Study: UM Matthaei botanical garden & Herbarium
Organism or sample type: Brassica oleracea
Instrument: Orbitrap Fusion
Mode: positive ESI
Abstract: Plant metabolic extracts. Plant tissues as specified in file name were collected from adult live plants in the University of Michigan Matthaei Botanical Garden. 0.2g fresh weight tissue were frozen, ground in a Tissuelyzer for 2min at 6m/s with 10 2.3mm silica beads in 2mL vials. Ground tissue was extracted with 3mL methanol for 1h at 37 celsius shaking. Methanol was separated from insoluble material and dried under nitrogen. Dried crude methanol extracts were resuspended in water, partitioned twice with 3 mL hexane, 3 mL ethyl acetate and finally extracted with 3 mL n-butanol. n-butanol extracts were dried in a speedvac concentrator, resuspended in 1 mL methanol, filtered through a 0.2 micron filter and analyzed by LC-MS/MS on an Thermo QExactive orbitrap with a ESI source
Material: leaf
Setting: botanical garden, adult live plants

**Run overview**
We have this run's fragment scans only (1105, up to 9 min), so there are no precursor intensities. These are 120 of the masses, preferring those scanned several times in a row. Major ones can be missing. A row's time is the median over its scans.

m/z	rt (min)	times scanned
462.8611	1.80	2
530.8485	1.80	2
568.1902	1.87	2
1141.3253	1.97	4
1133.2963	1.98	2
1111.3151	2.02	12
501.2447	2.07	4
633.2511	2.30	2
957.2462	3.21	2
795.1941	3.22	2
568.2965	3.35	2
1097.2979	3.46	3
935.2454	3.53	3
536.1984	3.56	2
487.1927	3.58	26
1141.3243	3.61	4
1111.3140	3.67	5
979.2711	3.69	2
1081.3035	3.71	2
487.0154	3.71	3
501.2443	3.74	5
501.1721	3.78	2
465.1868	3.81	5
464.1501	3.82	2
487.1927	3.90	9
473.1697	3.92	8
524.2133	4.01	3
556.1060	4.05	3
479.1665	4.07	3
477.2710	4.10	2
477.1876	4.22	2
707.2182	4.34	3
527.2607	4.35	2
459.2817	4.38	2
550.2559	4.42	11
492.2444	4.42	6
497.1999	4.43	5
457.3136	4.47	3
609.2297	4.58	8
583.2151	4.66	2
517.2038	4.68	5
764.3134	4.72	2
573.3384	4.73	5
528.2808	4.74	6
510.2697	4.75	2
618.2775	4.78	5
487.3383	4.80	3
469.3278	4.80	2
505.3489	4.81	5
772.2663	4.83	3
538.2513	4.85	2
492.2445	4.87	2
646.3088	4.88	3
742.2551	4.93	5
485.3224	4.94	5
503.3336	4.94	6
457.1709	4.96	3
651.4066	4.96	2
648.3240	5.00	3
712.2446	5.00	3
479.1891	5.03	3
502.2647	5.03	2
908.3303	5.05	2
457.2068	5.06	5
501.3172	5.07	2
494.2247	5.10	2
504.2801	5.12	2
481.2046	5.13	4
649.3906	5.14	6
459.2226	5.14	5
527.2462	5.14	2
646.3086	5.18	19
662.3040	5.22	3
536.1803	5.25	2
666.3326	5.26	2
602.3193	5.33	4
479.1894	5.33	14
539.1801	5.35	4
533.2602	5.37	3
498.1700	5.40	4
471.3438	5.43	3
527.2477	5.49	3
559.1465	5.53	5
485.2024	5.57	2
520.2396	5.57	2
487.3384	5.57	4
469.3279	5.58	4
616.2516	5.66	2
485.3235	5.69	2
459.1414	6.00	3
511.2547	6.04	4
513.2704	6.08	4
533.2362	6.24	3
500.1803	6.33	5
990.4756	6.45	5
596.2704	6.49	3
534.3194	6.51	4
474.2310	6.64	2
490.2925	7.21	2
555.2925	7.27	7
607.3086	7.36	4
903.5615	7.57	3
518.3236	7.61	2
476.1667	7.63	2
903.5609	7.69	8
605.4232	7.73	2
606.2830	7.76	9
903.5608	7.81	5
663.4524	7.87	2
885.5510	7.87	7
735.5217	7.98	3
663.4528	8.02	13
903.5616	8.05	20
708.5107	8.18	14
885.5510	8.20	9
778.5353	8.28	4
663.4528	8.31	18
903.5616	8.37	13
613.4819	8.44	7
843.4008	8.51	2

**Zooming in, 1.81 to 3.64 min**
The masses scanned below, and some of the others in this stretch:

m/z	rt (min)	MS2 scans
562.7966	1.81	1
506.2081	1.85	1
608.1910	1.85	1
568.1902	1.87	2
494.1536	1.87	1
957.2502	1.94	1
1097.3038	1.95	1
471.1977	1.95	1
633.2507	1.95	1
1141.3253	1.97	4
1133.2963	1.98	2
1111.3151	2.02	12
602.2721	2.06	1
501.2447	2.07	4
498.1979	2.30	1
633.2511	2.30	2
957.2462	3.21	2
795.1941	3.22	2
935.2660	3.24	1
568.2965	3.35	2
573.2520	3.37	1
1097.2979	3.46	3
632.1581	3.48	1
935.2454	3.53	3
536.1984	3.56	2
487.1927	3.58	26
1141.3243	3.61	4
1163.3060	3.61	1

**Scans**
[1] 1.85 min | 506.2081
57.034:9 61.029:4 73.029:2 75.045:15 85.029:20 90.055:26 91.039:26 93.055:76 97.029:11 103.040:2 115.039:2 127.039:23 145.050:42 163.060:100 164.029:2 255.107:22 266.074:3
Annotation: Tentative composition C18H36NO15+. (p = 0.83).
Peak assignments:
m/z 255.107 C9H19O8+
m/z 163.060 C6H11O5+
m/z 145.050 C6H9O4+
m/z 127.039 C6H7O3+
m/z 97.029 C5H5O2+
m/z 93.055 C3H9O3+
m/z 91.039 C3H7O3+
m/z 85.029 C4H5O2+
m/z 75.045 C3H7O2+
m/z 61.029 C2H5O2+
m/z 57.034 C3H5O+

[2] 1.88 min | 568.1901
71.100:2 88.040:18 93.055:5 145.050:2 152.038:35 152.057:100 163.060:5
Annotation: Low-mass fragments fit 93.055 C3H9O3+, 88.040 C3H6NO2+.

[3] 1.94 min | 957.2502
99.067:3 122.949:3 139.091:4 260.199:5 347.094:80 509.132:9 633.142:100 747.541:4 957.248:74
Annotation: Ion C39H50NaO26+, likely [M+Na]+ of C39H50O26; structure open. (p = 0.74). Likely class: Flavonoids.
Chance of each structure for C39H50O26 [M+Na]+:
Kaempferol 7-cellobioside 3-sophoroside, O=c1c(OC2OC(CO)C(O)C(O)C2OC2OC(CO)C(O)C(O)C2O)c(-c2ccc(O)cc2)oc2cc(OC3OC(CO)C(OC4OC(CO)C(O)C(O)C4O)C(O)C3O)cc(O)c12, p=0.06
O=c1c(OC2OC(COC3OC(CO)C(O)C(O)C3O)C(O)C(O)C2O)c(-c2ccc(O)cc2)oc2cc(OC3OC(CO)C(O)C(O)C3OC3OC(CO)C(O)C(O)C3O)cc(O)c12 (in silico), p=0.05
not listed, p=0.89
Peak assignments:
m/z 957.248 C39H50NaO26+ (precursor)
m/z 633.142 C27H30NaO16+
m/z 347.094 C12H20NaO10+

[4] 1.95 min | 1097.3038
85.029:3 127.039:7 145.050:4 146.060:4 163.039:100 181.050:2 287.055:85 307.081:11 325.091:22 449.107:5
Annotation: [M+H]+ of C48H56O29; a weak lead is O=C(C=Cc1ccc(O)c(O)c1)OC1C(OC2C(Oc3c(-c4ccc(O)cc4)oc4cc(OC5OC(CO)C(OC6OC(CO)C(O)C(O)C6O)C(O)C5O)cc(O)c4c3=O)OC(CO)C(O)C2O)OC(CO)C(O)C1O or something close to it. (p = 0.52). Likely class: Flavonoids.
Peak assignments:
m/z 449.107 C21H21O11+
m/z 325.091 C15H17O8+
m/z 307.081 C15H15O7+
m/z 287.055 C15H11O6+
m/z 163.039 C9H7O3+
m/z 127.039 C6H7O3+

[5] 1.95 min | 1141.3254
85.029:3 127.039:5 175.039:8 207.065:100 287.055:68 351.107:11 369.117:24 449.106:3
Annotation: [M+H]+ of C50H60O30; a weak lead is COc1cc(C=CC(=O)OC2C(OC3C(Oc4c(-c5ccc(O)cc5)oc5cc(OC6OC(CO)C(OC7OC(CO)C(O)C(O)C7O)C(O)C6O)cc(O)c5c4=O)OC(CO)C(O)C3O)OC(CO)C(O)C2O)cc(OC)c1O or something close to it. (p = 0.52). Likely class: Flavonoids.
Peak assignments:
m/z 369.117 C17H21O9+
m/z 351.107 C17H19O8+
m/z 287.055 C15H11O6+
m/z 207.065 C11H11O4+
m/z 175.039 C10H7O3+
m/z 127.039 C6H7O3+

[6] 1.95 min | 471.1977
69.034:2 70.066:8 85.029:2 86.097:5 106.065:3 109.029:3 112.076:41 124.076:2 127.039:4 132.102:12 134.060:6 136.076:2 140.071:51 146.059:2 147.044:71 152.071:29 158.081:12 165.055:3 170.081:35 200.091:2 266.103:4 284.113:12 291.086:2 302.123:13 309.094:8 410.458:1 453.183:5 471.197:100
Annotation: Ranked ion formulas (unconfirmed): C21H31N2O10+, score 0.72. If right, neutral C21H30N2O10, [M+H]+. Assuming C21H31N2O10+: peaks explained: 309.094 C10H17N2O9+, 302.123 C13H20NO7+, 284.113 C13H18NO6+, 266.103 C13H16NO5+, 170.081 C8H12NO3+, 165.055 C9H9O3+, 158.081 C7H12NO3+, 152.071 C8H10NO2+, 147.044 C9H7O2+, 140.071 C7H10NO2+, 134.060 C8H8NO+, 132.102 C6H14NO2+, 127.039 C6H7O3+, 112.076 C6H10NO+, 109.029 C6H5O2+, 106.065 C7H8N+, 86.097 C5H12N+, 70.066 C4H8N+.

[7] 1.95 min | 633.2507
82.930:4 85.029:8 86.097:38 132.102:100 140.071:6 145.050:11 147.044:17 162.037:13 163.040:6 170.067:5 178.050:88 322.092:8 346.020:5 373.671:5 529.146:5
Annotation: Low-mass fragments fit 140.071 C7H10NO2+, 86.097 C5H12N+, 85.029 C4H5O2+.

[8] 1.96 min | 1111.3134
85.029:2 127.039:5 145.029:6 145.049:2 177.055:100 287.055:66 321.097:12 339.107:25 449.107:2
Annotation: [M+H]+ of C49H58O29: COc1cc(C=CC(=O)OC2C(OC3C(Oc4c(-c5ccc(O)cc5)oc5cc(OC6OC(CO)C(OC7OC(CO)C(O)C(O)C7O)C(O)C6O)cc(O)c5c4=O)OC(CO)C(O)C3O)OC(CO)C(O)C2O)ccc1O, or an isomer much like it. (p = 0.96). Likely class: Flavonoids.
Peak assignments:
m/z 339.107 C16H19O8+
m/z 321.097 C16H17O7+
m/z 287.055 C15H11O6+
m/z 177.055 C10H9O3+
m/z 145.029 C9H5O2+
m/z 127.039 C6H7O3+

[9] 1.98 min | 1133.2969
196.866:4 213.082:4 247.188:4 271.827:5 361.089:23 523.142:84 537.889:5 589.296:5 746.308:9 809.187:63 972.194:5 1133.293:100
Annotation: Comes out with scan 8, and together they fit one molecule, C49H58O29, as [M+H]+ there and [M+Na]+ here. So this ion is probably C49H58NaO29+.
Peak assignments:
m/z 1133.293 C49H58NaO29+ (precursor)
m/z 809.187 C37H38NaO19+
m/z 361.089 C16H18NaO8+

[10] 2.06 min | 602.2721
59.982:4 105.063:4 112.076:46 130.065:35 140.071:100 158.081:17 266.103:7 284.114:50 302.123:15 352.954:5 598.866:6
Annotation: Low-mass fragments fit 130.065 C9H8N+, 112.076 C6H10NO+. Ranked ion formulas (unconfirmed): C28H45NO11P+, score 0.25; C33H41NNaO8+, score 0.11.

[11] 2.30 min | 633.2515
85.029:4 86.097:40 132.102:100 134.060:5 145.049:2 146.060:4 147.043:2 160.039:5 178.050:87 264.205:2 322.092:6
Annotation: Low-mass fragments fit 86.097 C5H12N+. Ranked ion formulas (unconfirmed): C27H41N2O15+, score 0.10.

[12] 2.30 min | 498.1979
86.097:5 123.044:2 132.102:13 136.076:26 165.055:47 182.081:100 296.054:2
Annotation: Tentative composition C23H32NO11+. (p = 0.53).
Peak assignments:
m/z 182.081 C9H12NO3+
m/z 165.055 C9H9O3+
m/z 136.076 C8H10NO+
m/z 132.102 C6H14NO2+
m/z 86.097 C5H12N+

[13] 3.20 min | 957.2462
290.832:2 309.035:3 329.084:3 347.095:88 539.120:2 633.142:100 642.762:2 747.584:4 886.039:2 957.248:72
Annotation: Ion C39H50NaO26+, likely [M+Na]+ of C39H50O26; structure open. (p = 0.79). Likely class: Flavonoids.
Chance of each structure for C39H50O26 [M+Na]+:
Kaempferol 7-cellobioside 3-sophoroside, O=c1c(OC2OC(CO)C(O)C(O)C2OC2OC(CO)C(O)C(O)C2O)c(-c2ccc(O)cc2)oc2cc(OC3OC(CO)C(OC4OC(CO)C(O)C(O)C4O)C(O)C3O)cc(O)c12, p=0.06
O=c1c(OC2OC(COC3OC(CO)C(O)C(O)C3O)C(O)C(O)C2O)c(-c2ccc(O)cc2)oc2cc(OC3OC(CO)C(O)C(O)C3OC3OC(CO)C(O)C(O)C3O)cc(O)c12 (in silico), p=0.04
not listed, p=0.90
Peak assignments:
m/z 957.248 C39H50NaO26+ (precursor)
m/z 633.142 C27H30NaO16+
m/z 347.095 C12H20NaO10+

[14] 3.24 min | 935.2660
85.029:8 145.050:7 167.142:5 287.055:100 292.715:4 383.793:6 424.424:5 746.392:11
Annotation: Appears at about the same time as scan 13, and together they fit one molecule, C39H50O26, as [M+Na]+ there and [M+H]+ here. [M+H]+ of C39H50O26; a weak lead is O=c1c(OC2OC(CO)C(O)C(O)C2OC2OC(CO)C(O)C(O)C2OC2OC(CO)C(O)C(O)C2O)c(-c2ccc(O)cc2)oc2cc(OC3OC(CO)C(O)C(O)C3O)cc(O)c12 or something close to it. (p = 0.52). Likely class: Flavonoids.
Peak assignments:
m/z 287.055 C15H11O6+
m/z 145.050 C6H9O4+
m/z 85.029 C4H5O2+

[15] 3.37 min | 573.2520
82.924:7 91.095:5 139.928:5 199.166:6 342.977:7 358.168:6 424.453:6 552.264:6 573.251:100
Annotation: Ion formula C25H42NaO13+; adduct and structure open. This ion alone may not settle the call.

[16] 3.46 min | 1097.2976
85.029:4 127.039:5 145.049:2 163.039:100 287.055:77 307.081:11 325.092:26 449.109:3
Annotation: [M+H]+ of C48H56O29; a weak lead is O=C(C=Cc1ccc(O)c(O)c1)OC1C(OC2C(Oc3c(-c4ccc(O)cc4)oc4cc(OC5OC(CO)C(OC6OC(CO)C(O)C(O)C6O)C(O)C5O)cc(O)c4c3=O)OC(CO)C(O)C2O)OC(CO)C(O)C1O or something close to it. (p = 0.52). Likely class: Flavonoids.
Peak assignments:
m/z 325.092 C15H17O8+
m/z 307.081 C15H15O7+
m/z 287.055 C15H11O6+
m/z 163.039 C9H7O3+
m/z 127.039 C6H7O3+

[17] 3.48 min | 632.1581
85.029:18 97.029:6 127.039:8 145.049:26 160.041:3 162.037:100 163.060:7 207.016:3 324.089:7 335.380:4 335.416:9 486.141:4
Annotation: Low-mass fragments fit 97.029 C5H5O2+, 85.029 C4H5O2+.

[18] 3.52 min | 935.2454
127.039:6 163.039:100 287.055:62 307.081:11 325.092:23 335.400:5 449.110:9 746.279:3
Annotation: [M+H]+ of C42H46O24; a weak lead is O=C(C=Cc1ccc(O)c(O)c1)OC1C(OC2C(Oc3c(-c4ccc(O)cc4)oc4cc(OC5OC(CO)C(O)C(O)C5O)cc(O)c4c3=O)OC(CO)C(O)C2O)OC(CO)C(O)C1O or something close to it. (p = 0.53). Likely class: Flavonoids.
Chance of each structure for C42H46O24 [M+H]+:
O=C(C=Cc1ccc(O)c(O)c1)OC1C(OC2C(Oc3c(-c4ccc(O)cc4)oc4cc(OC5OC(CO)C(O)C(O)C5O)cc(O)c4c3=O)OC(CO)C(O)C2O)OC(CO)C(O)C1O, p=0.36
O=C(C=Cc1ccc(O)c(O)c1)OC1C(O)C(CO)OC(OC2C(Oc3c(-c4ccc(O)cc4)oc4cc(OC5OC(CO)C(O)C(O)C5O)cc(O)c4c3=O)OC(CO)C(O)C2O)C1O, p=0.06
O=C(C=Cc1ccc(O)c(O)c1)OCC1OC(OC2C(Oc3c(-c4ccc(O)cc4)oc4cc(OC5OC(CO)C(O)C(O)C5O)cc(O)c4c3=O)OC(CO)C(O)C2O)C(O)C(O)C1O, p=0.06
O=C(C=Cc1ccc(O)c(O)c1)OCC1OC(Oc2c(-c3ccc(O)cc3)oc3cc(OC4OC(CO)C(O)C(O)C4O)cc(O)c3c2=O)C(OC2OC(CO)C(O)C(O)C2O)C(O)C1O, p=0.06
not listed, p=0.46
Peak assignments:
m/z 449.110 C21H21O11+
m/z 325.092 C15H17O8+
m/z 307.081 C15H15O7+
m/z 287.055 C15H11O6+
m/z 163.039 C9H7O3+
m/z 127.039 C6H7O3+

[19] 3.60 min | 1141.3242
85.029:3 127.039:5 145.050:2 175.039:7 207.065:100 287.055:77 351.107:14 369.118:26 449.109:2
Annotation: [M+H]+ of C50H60O30; a weak lead is COc1cc(C=CC(=O)OC2C(OC3C(Oc4c(-c5ccc(O)cc5)oc5cc(OC6OC(CO)C(OC7OC(CO)C(O)C(O)C7O)C(O)C6O)cc(O)c5c4=O)OC(CO)C(O)C3O)OC(CO)C(O)C2O)cc(OC)c1O or something close to it. (p = 0.52). Likely class: Flavonoids.
Peak assignments:
m/z 369.118 C17H21O9+
m/z 351.107 C17H19O8+
m/z 287.055 C15H11O6+
m/z 207.065 C11H11O4+
m/z 175.039 C10H7O3+
m/z 127.039 C6H7O3+

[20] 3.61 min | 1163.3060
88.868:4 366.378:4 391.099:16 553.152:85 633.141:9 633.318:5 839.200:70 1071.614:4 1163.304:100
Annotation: Appears at about the same time as scan 19, and together they fit one molecule, C50H60O30, as [M+H]+ there and [M+Na]+ here. So this ion is probably C50H60NaO30+.

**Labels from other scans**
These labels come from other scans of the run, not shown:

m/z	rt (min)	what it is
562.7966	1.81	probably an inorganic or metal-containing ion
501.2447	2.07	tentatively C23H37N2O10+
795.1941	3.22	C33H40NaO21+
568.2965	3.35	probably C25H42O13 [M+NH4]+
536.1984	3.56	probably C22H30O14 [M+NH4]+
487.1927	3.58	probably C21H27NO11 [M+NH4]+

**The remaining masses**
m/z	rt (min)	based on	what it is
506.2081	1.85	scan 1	tentatively C18H36NO15+
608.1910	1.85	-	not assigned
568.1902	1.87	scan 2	not assigned
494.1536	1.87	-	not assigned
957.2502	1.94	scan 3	probably C39H50O26 [M+Na]+
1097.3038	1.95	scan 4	tentatively O=C(C=Cc1ccc(O)c(O)c1)OC1C(OC2C(Oc3c(-c4ccc(O)cc4)oc4cc(OC5OC(CO)C(OC6OC(CO)C(O)C(O)C6O)C(O)C5O)cc(O)c4c3=O)OC(CO)C(O)C2O)OC(CO)C(O)C1O or an isomer, C48H56O29 [M+H]+
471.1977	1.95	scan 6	not assigned
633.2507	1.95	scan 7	not assigned
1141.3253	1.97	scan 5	tentatively COc1cc(C=CC(=O)OC2C(OC3C(Oc4c(-c5ccc(O)cc5)oc5cc(OC6OC(CO)C(OC7OC(CO)C(O)C(O)C7O)C(O)C6O)cc(O)c5c4=O)OC(CO)C(O)C3O)OC(CO)C(O)C2O)cc(OC)c1O or an isomer, C50H60O30 [M+H]+
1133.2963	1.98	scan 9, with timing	probably [M+Na]+ of the molecule that gives 1111.3151 (C49H58O29)
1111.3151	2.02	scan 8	COc1cc(C=CC(=O)OC2C(OC3C(Oc4c(-c5ccc(O)cc5)oc5cc(OC6OC(CO)C(OC7OC(CO)C(O)C(O)C7O)C(O)C6O)cc(O)c5c4=O)OC(CO)C(O)C3O)OC(CO)C(O)C2O)ccc1O or an isomer, C49H58O29 [M+H]+
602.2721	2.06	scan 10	not assigned
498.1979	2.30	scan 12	tentatively C23H32NO11+
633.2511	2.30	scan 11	not assigned
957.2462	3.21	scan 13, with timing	probably [M+Na]+ of the molecule that gives 935.2660 (C39H50O26)
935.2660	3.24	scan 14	tentatively O=c1c(OC2OC(CO)C(O)C(O)C2OC2OC(CO)C(O)C(O)C2OC2OC(CO)C(O)C(O)C2O)c(-c2ccc(O)cc2)oc2cc(OC3OC(CO)C(O)C(O)C3O)cc(O)c12 or an isomer, C39H50O26 [M+H]+
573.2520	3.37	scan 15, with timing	probably [M+Na]+ of the molecule that gives 568.2965 (C25H42O13)
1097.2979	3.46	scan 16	tentatively O=C(C=Cc1ccc(O)c(O)c1)OC1C(OC2C(Oc3c(-c4ccc(O)cc4)oc4cc(OC5OC(CO)C(OC6OC(CO)C(O)C(O)C6O)C(O)C5O)cc(O)c4c3=O)OC(CO)C(O)C2O)OC(CO)C(O)C1O or an isomer, C48H56O29 [M+H]+
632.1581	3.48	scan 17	not assigned
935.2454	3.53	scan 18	tentatively O=C(C=Cc1ccc(O)c(O)c1)OC1C(OC2C(Oc3c(-c4ccc(O)cc4)oc4cc(OC5OC(CO)C(O)C(O)C5O)cc(O)c4c3=O)OC(CO)C(O)C2O)OC(CO)C(O)C1O or an isomer, C42H46O24 [M+H]+
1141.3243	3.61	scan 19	tentatively COc1cc(C=CC(=O)OC2C(OC3C(Oc4c(-c5ccc(O)cc5)oc5cc(OC6OC(CO)C(OC7OC(CO)C(O)C(O)C7O)C(O)C6O)cc(O)c5c4=O)OC(CO)C(O)C3O)OC(CO)C(O)C2O)cc(OC)c1O or an isomer, C50H60O30 [M+H]+
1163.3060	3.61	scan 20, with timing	probably [M+Na]+ of the molecule that gives 1141.3243 (C50H60O30)

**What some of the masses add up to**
- At 2.02 min, 2 masses probably come from one molecule, COc1cc(C=CC(=O)OC2C(OC3C(Oc4c(-c5ccc(O)cc5)oc5cc(OC6OC(CO)C(OC7OC(CO)C(O)C(O)C7O)C(O)C6O)cc(O)c5c4=O)OC(CO)C(O)C3O)OC(CO)C(O)C2O)ccc1O or an isomer (C49H58O29): 1111.3151 [M+H]+ and 1133.2963 [M+Na]+.
- At 3.24 min, 2 masses probably come from one molecule, tentatively O=c1c(OC2OC(CO)C(O)C(O)C2OC2OC(CO)C(O)C(O)C2OC2OC(CO)C(O)C(O)C2O)c(-c2ccc(O)cc2)oc2cc(OC3OC(CO)C(O)C(O)C3O)cc(O)c12 or an isomer (C39H50O26): 935.2660 [M+H]+ and 957.2462 [M+Na]+.
- At 3.35 min, 2 masses probably come from one molecule, C25H42O13: 568.2965 [M+NH4]+ and 573.2520 [M+Na]+.
- At 3.61 min, 2 masses probably come from one molecule, tentatively COc1cc(C=CC(=O)OC2C(OC3C(Oc4c(-c5ccc(O)cc5)oc5cc(OC6OC(CO)C(OC7OC(CO)C(O)C(O)C7O)C(O)C6O)cc(O)c5c4=O)OC(CO)C(O)C3O)OC(CO)C(O)C2O)cc(OC)c1O or an isomer (C50H60O30): 1141.3243 [M+H]+ and 1163.3060 [M+Na]+.